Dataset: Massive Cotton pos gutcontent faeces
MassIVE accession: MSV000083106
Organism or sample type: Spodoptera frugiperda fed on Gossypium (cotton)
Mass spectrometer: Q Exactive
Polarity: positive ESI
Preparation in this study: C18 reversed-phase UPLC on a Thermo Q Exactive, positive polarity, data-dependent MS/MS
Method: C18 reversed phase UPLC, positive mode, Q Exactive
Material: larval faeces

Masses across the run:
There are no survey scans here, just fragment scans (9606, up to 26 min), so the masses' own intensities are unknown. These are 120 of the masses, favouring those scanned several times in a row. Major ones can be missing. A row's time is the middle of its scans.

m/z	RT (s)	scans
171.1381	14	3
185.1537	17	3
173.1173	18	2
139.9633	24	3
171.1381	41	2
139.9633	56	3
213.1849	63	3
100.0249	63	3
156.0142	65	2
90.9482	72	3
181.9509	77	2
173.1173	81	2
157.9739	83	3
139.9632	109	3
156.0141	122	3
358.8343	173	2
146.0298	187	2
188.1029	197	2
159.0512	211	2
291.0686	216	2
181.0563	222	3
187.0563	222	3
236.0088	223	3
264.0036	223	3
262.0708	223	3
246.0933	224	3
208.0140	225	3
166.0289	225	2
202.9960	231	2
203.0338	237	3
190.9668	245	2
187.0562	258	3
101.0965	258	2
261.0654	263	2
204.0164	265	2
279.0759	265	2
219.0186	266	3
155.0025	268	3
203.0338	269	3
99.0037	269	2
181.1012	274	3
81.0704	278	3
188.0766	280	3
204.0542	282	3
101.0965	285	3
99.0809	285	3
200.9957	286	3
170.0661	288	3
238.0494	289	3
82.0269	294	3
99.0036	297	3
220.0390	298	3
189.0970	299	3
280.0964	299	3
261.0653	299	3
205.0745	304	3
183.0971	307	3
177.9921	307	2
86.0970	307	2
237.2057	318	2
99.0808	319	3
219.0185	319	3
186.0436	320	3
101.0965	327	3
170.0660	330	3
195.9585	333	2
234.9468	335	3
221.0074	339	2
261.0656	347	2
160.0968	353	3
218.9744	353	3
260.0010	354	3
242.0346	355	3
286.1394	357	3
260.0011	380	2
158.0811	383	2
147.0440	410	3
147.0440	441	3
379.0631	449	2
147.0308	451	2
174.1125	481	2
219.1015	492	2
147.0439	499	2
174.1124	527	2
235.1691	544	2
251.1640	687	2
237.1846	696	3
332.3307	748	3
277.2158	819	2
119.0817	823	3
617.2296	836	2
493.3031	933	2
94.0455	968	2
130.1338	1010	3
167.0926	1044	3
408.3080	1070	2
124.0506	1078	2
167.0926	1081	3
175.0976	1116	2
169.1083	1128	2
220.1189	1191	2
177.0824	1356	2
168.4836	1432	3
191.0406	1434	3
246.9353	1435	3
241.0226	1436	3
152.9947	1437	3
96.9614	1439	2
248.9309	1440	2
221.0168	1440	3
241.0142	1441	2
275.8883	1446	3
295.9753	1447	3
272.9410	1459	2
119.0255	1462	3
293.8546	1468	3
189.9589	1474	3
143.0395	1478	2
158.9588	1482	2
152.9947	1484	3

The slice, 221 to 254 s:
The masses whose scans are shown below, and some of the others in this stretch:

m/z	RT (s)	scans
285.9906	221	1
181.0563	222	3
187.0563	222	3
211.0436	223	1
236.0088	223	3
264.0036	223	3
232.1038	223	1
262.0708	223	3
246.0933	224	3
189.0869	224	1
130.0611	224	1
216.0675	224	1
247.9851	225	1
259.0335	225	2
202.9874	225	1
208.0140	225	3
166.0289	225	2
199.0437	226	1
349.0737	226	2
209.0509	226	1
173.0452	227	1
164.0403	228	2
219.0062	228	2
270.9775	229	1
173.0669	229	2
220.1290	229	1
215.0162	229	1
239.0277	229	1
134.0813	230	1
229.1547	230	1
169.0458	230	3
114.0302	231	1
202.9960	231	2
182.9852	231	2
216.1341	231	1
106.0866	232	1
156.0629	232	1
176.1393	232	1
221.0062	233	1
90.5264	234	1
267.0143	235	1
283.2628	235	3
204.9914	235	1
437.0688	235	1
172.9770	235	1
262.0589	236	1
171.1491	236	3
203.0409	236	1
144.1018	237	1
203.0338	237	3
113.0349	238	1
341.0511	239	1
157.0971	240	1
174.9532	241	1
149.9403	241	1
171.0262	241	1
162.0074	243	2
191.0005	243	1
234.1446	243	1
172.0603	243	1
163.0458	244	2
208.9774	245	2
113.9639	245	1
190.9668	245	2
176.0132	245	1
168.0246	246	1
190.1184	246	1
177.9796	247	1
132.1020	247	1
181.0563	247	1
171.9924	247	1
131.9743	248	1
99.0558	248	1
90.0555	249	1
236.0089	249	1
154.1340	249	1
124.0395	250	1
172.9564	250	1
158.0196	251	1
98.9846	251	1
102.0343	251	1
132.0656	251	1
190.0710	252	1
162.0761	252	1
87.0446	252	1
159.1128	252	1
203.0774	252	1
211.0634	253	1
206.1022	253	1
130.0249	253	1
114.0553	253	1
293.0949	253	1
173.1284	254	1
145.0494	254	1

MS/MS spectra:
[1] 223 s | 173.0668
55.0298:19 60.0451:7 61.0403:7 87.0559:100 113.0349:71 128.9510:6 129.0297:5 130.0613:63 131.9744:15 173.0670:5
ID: Ion formula C5H9N4O3+; adduct and structure open. Confidence 0.99.
Annotated peaks: m/z 55.0298 C2H3N2+; m/z 60.0451 C2H6NO+; m/z 87.0559 C3H7N2O+ loss of C2H2N2O2; m/z 113.0349 C4H5N2O2+ loss of CH4N2O; m/z 129.0297 C4H5N2O3+ loss of CH4N2; m/z 130.0613 C4H8N3O2+ loss of HNCO; m/z 173.0670 C5H9N4O3+ precursor

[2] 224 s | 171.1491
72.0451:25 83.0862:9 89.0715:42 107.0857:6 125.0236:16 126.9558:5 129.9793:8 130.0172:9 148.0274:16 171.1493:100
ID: C9H19N2O+; most likely C9H18N2O as [M+H]+. No structure assigned. Confidence 0.97.
Ranked candidates for C9H18N2O [M+H]+: 3-Cyclohexyl-1,1-dimethylurea, CN(C)C(=O)NC1CCCCC1, p=13%; not listed, p=87%
Annotated peaks: m/z 72.0451 C3H6NO+ loss of C6H13N; m/z 83.0862 C6H11+ loss of C3H8N2O; m/z 89.0715 C3H9N2O+ loss of C6H10; m/z 107.0857 C8H11+; m/z 171.1493 C9H19N2O+ precursor

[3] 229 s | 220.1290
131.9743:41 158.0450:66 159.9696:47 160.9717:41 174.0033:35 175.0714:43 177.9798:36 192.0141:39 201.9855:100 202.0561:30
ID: Tentative composition C8H18N3O4+. Another ion of the same compound would help confirm this.

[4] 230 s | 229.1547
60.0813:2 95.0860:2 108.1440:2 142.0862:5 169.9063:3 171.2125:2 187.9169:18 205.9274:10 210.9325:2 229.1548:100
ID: Small ions: 95.0860 C7H11+, 60.0813 C3H10N+.

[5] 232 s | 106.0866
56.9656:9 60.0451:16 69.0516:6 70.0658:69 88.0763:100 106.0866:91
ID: Ion formula C4H12NO2+; adduct and structure open. Possibly formed in the source. Confidence 1.00.
Annotated peaks: m/z 60.0451 C2H6NO+ loss of C2H6O; m/z 70.0658 C4H8N+ loss of 2 H2O; m/z 88.0763 C4H10NO+ loss of H2O; m/z 106.0866 C4H12NO2+ precursor

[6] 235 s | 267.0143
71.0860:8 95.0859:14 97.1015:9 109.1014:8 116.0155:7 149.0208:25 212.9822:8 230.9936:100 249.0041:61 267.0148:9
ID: Neutral losses: H2O to 249.0041, 2 H2O to 230.9936. Candidate ion formulas, none certain: C12H11O3S2+, score 0.32.

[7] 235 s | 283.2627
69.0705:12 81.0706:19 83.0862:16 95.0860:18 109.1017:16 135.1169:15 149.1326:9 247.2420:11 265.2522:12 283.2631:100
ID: Tentatively the lipid FA 18:1 (C18H34O2, [M+H]+). A better scan would help confirm this. Confidence 0.68.
Annotated peaks: m/z 69.0705 C5H9+; m/z 81.0706 C6H9+; m/z 83.0862 C6H11+; m/z 95.0860 C7H11+; m/z 109.1017 C8H13+; m/z 135.1169 C10H15+; m/z 149.1326 C11H17+; m/z 247.2420 C18H31+ loss of 2 H2O; m/z 283.2631 C18H35O2+ precursor

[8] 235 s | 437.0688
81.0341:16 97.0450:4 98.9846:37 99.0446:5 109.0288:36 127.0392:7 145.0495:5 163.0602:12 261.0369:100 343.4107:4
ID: C12H22O15P+; most likely C12H21O15P as [M+H]+. No structure assigned. Confidence 0.98.
Ranked candidates for C12H21O15P [M+H]+: O=C(O)C1OC(OC2C(O)C(O)C(O)C(OP(=O)(O)O)C2O)C(O)C(O)C1O (in silico), p=6%; O=C(O)C1OC(OC2C(O)C(O)C(O)C(O)C2OP(=O)(O)O)C(O)C(O)C1O (in silico), p=5%; not listed, p=89%
Annotated peaks: m/z 81.0341 C5H5O+; m/z 98.9846 H4O4P+; m/z 99.0446 C5H7O2+; m/z 109.0288 C6H5O2+; m/z 127.0392 C6H7O3+; m/z 145.0495 C6H9O4+; m/z 163.0602 C6H11O5+; m/z 261.0369 C6H14O9P+

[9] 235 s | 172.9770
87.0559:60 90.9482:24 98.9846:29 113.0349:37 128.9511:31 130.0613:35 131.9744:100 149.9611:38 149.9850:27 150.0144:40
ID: Reads as iron adduct ion (FeC4H7NO3+). Confidence 0.93.

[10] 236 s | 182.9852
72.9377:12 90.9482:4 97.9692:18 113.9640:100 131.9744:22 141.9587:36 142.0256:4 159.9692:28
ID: Reads as inorganic or metal-containing ion. Confidence 0.80.

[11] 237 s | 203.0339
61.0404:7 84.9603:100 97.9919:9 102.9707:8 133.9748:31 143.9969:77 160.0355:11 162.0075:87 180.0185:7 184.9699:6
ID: Reads as calcium adduct ion (CaC5H11N2O4+). Confidence 0.66.

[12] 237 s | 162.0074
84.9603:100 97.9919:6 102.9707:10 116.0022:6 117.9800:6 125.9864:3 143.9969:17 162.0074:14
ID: Reads as inorganic or metal-containing ion. Confidence 0.80.

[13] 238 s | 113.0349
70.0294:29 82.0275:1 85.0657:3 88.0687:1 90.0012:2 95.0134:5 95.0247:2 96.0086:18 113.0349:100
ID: C4H5N2O2+; most likely C4H4N2O2 as [M+H]+. No structure assigned. Confidence 0.98. Likely class: Diazines.
Ranked candidates for C4H4N2O2 [M+H]+: Uracil, O=c1cc[nH]c(=O)[nH]1, p=39%; not listed, p=61%
Annotated peaks: m/z 70.0294 C3H4NO+ loss of HNCO; m/z 95.0247 C4H3N2O+ loss of H2O; m/z 96.0086 C4H2NO2+ loss of NH3; m/z 113.0349 C4H5N2O2+ precursor

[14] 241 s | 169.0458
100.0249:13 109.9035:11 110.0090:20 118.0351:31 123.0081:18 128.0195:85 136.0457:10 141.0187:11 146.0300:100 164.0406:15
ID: Reads as magnesium adduct ion (MgC5H9N2O3+). A better scan would help confirm this. Confidence 0.91.

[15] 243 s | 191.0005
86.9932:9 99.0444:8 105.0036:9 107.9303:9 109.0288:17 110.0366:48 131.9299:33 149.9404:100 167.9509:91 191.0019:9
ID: Tentative composition C6H7O5S+. Much of the strong signal is not assigned to this ion.

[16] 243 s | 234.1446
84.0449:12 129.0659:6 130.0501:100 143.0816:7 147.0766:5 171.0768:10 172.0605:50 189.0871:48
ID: Ion formula C9H20N3O4+; adduct and structure open. Confidence 1.00.
Annotated peaks: m/z 84.0449 C4H6NO+; m/z 129.0659 C5H9N2O2+; m/z 130.0501 C5H8NO3+; m/z 143.0816 C6H11N2O2+ loss of C3H9NO2; m/z 147.0766 C5H11N2O3+ loss of C4H9NO; m/z 171.0768 C7H11N2O3+; m/z 189.0871 C7H13N2O4+ loss of C2H7N

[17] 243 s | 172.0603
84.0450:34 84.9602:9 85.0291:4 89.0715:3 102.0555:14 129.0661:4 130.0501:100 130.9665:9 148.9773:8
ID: Ion formula C7H10NO4+; adduct and structure open. Possibly formed in the source. Confidence 1.00.
Annotated peaks: m/z 84.0450 C4H6NO+ loss of C3H4O3; m/z 102.0555 C4H8NO2+ loss of C3H2O2; m/z 130.0501 C5H8NO3+ loss of C2H2O

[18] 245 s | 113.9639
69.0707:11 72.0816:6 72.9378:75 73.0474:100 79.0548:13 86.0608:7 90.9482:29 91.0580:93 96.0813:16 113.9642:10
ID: Reads as iron adduct ion (FeC2H4NO+). A better scan would help confirm this. Confidence 0.95.

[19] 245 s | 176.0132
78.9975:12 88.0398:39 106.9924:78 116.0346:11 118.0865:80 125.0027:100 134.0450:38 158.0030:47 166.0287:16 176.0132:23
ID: Neutral losses: H2O to 158.0030. Small ions: 116.0346 C4H6NO3+, 88.0398 C3H6NO2+.

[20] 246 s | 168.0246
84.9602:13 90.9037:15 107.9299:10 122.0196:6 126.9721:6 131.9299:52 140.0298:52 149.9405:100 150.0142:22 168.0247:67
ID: Reads as inorganic or metal-containing ion. Confidence 0.80.

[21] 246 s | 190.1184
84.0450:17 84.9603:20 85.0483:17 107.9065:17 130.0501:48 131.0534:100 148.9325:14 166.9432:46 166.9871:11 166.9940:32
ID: Small ions: 130.0501 C5H8NO3+, 84.0450 C4H6NO+.

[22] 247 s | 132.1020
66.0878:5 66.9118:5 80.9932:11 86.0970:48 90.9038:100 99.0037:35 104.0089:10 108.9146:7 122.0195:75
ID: C6H14NO2+; most likely C6H13NO2 as [M+H]+. No structure assigned. Much of the strong signal is not assigned to this ion.

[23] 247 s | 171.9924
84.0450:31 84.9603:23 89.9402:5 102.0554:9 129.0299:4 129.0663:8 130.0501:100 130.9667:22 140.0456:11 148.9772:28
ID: Reads as inorganic or metal-containing ion. A better scan would help confirm this. Confidence 0.78.

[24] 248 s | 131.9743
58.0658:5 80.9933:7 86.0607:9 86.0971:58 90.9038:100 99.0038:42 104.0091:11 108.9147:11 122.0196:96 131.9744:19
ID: Unknown.

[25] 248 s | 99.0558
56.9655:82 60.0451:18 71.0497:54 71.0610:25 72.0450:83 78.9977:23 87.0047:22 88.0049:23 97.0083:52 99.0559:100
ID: Neutral losses: HCN to 72.0450, CO to 71.0610. Small ions: 72.0450 C3H6NO+, 71.0610 C3H7N2+, 71.0497 C4H7O+.

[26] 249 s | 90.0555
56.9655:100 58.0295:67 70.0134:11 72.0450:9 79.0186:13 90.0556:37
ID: Neutral losses: CH4O to 58.0295. Small ions: 72.0450 C3H6NO+, 58.0295 C2H4NO+.

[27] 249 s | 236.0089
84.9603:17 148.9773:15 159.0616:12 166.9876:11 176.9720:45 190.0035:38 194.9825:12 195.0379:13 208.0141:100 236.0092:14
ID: Reads as inorganic or metal-containing ion. Confidence 0.80.

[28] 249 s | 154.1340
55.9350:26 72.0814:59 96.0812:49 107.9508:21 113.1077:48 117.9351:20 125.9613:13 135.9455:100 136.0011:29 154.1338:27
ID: Ion formula C8H16N3+; adduct and structure open. Another ion of the same compound would help confirm this.

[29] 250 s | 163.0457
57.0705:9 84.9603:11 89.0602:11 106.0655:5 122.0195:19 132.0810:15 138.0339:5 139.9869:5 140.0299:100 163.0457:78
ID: Unassigned.

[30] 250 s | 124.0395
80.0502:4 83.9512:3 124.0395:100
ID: C6H6NO2+; most likely C6H5NO2 as [M+H]+. No structure assigned. A better scan would help confirm this. Confidence 0.71.
Ranked candidates for C6H5NO2 [M+H]+: nicotinic acid, O=C(O)c1cccnc1, p=29%; Isonicotinic acid, O=C(O)c1ccncc1, p=14%; not listed, p=57%
Annotated peaks: m/z 80.0502 C5H6N+ loss of CO2; m/z 124.0395 C6H6NO2+ precursor

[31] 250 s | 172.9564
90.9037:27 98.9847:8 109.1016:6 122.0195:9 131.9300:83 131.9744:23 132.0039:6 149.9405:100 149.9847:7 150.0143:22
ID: Reads as inorganic or metal-containing ion. Confidence 0.80.

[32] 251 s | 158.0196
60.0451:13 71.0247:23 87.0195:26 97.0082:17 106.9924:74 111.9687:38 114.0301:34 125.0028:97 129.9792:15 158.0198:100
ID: C4H4N3O4+; most likely C4H3N3O4 as [M+H]+. No structure assigned. Much of the strong signal is not assigned to this ion.

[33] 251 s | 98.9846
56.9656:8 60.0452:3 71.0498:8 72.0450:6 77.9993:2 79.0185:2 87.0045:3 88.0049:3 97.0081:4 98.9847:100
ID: Tentative composition H4O4P+. Possibly formed in the source.

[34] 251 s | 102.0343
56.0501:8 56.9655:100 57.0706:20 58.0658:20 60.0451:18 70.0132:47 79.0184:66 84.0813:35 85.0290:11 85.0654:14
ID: Not annotated.

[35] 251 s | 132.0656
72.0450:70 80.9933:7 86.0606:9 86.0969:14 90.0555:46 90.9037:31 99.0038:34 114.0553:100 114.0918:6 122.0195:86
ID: C5H10NO3+; most likely C5H9NO3 as [M+H]+. No structure assigned. Confidence 0.97.
Ranked candidates for C5H9NO3 [M+H]+: N-Acetyl-beta-alanine, CC(=O)NCCC(=O)O, p=17%; not listed, p=83%
Annotated peaks: m/z 72.0450 C3H6NO+ loss of C2H4O2; m/z 86.0606 C4H8NO+ loss of CH2O2; m/z 90.0555 C3H8NO2+ loss of C2H2O; m/z 114.0553 C5H8NO2+ loss of H2O

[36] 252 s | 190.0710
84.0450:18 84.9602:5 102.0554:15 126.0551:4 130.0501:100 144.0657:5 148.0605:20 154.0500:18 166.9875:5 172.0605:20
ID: Likely N-acetyl-dl-glutamic acid, CC(=O)NC(CCC(=O)O)C(=O)O (C7H11NO5, [M+H]+). Confidence 0.89.
Ranked candidates for C7H11NO5 [M+H]+: N-acetyl-dl-glutamic acid, CC(=O)NC(CCC(=O)O)C(=O)O, p=89%; not listed, p=11%
Annotated peaks: m/z 84.0450 C4H6NO+; m/z 102.0554 C4H8NO2+ loss of C3H4O3; m/z 130.0501 C5H8NO3+ (*CC(NC(C)=O)C(=O)O); m/z 144.0657 C6H10NO3+ loss of CH2O2; m/z 148.0605 C5H10NO4+ loss of C2H2O; m/z 154.0500 C7H8NO3+ loss of 2 H2O; m/z 172.0605 C7H10NO4+ loss of H2O

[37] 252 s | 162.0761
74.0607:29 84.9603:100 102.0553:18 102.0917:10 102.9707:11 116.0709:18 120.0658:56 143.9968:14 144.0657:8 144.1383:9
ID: C6H12NO4+; most likely C6H11NO4 as [M+H]+. No structure assigned. Confidence 0.95.
Ranked candidates for C6H11NO4 [M+H]+: N-acetyl-threonine, CC(=O)NC(C(=O)O)C(C)O, p=14%; O-acetyl-threonine, CC(=O)OC(C)C(N)C(=O)O, p=5%; not listed, p=81%
Annotated peaks: m/z 74.0607 C3H8NO+ loss of C3H4O3; m/z 102.0553 C4H8NO2+ loss of C2H4O2; m/z 116.0709 C5H10NO2+ loss of CH2O2; m/z 120.0658 C4H10NO3+ loss of C2H2O; m/z 144.0657 C6H10NO3+ loss of H2O

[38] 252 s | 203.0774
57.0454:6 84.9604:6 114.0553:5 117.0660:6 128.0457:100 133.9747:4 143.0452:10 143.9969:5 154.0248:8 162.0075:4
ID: C6H11N4O4+; most likely C6H10N4O4 as [M+H]+. No structure assigned. Confidence 0.86.
Annotated peaks: m/z 57.0454 C2H5N2+; m/z 114.0553 C5H8NO2+ loss of CH3N3O2; m/z 117.0660 C4H9N2O2+ loss of C2H2N2O2; m/z 128.0457 C4H6N3O2+ loss of C2H5NO2; m/z 143.0452 C5H7N2O3+ loss of CH4N2O; m/z 154.0248 C5H4N3O3+

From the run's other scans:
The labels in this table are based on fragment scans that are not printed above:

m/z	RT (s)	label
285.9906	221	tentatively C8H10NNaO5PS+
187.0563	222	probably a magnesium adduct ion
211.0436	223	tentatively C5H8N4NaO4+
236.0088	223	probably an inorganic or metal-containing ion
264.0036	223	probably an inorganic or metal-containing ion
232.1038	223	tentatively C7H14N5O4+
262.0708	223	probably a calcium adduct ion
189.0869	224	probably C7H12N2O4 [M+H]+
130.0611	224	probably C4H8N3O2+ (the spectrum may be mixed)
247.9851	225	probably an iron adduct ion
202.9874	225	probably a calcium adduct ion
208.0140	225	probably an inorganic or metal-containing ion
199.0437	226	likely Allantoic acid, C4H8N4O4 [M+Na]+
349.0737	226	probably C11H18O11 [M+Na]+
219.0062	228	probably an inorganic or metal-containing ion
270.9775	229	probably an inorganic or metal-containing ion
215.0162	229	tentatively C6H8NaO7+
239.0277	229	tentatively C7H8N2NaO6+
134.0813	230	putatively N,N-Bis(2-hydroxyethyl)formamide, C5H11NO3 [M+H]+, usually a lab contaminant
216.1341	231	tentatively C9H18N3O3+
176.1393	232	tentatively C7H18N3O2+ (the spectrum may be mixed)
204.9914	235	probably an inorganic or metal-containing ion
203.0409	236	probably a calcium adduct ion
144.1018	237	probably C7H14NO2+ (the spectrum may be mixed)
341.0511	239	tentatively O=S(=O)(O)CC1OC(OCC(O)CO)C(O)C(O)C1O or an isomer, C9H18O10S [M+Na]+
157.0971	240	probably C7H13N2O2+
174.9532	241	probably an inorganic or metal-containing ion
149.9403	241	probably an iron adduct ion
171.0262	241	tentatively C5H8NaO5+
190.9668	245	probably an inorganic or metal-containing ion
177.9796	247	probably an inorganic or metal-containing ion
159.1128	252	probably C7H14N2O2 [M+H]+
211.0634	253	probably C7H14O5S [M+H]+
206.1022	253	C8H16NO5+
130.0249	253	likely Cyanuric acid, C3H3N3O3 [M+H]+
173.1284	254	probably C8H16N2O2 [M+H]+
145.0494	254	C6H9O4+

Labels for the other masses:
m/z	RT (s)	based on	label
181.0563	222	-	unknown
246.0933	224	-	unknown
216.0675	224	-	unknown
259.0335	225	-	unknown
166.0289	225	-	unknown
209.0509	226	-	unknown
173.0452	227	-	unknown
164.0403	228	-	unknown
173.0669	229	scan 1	C5H9N4O3+
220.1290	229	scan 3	tentatively C8H18N3O4+
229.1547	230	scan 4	unknown
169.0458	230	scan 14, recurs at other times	probably a magnesium adduct ion (perhaps background, or a peak's tail)
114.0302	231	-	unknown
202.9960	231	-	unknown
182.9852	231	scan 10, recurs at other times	probably an inorganic or metal-containing ion (perhaps background, or a peak's tail)
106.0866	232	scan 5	C4H12NO2+
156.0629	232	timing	probably [M+Na]+ of the molecule that gives 134.0813 (putatively N,N-Bis(2-hydroxyethyl)formamide), usually a lab contaminant
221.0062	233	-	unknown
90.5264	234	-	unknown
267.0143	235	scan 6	unknown
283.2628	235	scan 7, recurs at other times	tentatively FA 18:1, C18H34O2 [M+H]+ (perhaps background, or a peak's tail)
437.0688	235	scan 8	probably C12H21O15P [M+H]+
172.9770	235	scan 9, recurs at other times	probably an iron adduct ion (perhaps background, or a peak's tail)
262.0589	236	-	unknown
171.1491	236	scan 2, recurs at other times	probably C9H18N2O [M+H]+ (perhaps background, or a peak's tail)
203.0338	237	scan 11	probably a calcium adduct ion
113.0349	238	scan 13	probably C4H4N2O2 [M+H]+
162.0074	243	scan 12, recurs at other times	probably an inorganic or metal-containing ion (perhaps background, or a peak's tail)
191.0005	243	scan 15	tentatively C6H7O5S+ (the spectrum may be mixed)
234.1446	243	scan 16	C9H20N3O4+
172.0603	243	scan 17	C7H10NO4+
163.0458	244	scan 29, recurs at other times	unknown (perhaps background, or a peak's tail)
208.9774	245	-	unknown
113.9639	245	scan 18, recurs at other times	probably an iron adduct ion (perhaps background, or a peak's tail)
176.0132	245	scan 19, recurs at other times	unknown (perhaps background, or a peak's tail)
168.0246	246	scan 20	probably an inorganic or metal-containing ion
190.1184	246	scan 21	unknown
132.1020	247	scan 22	probably C6H13NO2 [M+H]+ (the spectrum may be mixed)
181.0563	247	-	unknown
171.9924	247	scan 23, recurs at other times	probably an inorganic or metal-containing ion (perhaps background, or a peak's tail)
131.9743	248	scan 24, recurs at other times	unknown (perhaps background, or a peak's tail)
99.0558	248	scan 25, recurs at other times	unknown (perhaps background, or a peak's tail)
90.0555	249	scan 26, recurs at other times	unknown (perhaps background, or a peak's tail)
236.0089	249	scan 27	probably an inorganic or metal-containing ion
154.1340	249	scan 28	probably C8H16N3+
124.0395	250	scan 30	probably C6H5NO2 [M+H]+
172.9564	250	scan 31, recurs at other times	probably an inorganic or metal-containing ion (perhaps background, or a peak's tail)
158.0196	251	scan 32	probably C4H3N3O4 [M+H]+ (the spectrum may be mixed)
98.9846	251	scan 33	tentatively H4O4P+
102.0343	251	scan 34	unknown
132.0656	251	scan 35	probably C5H9NO3 [M+H]+
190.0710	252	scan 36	likely N-acetyl-dl-glutamic acid, C7H11NO5 [M+H]+
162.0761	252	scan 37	probably C6H11NO4 [M+H]+
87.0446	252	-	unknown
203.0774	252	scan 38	probably C6H10N4O4 [M+H]+
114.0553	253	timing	probably [M+H-H2O]+ of the molecule that gives 132.0656 (C5H9NO3)
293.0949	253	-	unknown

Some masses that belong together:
- At 230 s, 2 masses probably come from one molecule, putatively N,N-Bis(2-hydroxyethyl)formamide (C5H11NO3), usually a lab contaminant: 134.0813 [M+H]+ and 156.0629 [M+Na]+.
- At 251 s, 2 masses probably come from one molecule, C5H9NO3: 132.0656 [M+H]+ and 114.0553 [M+H-H2O]+.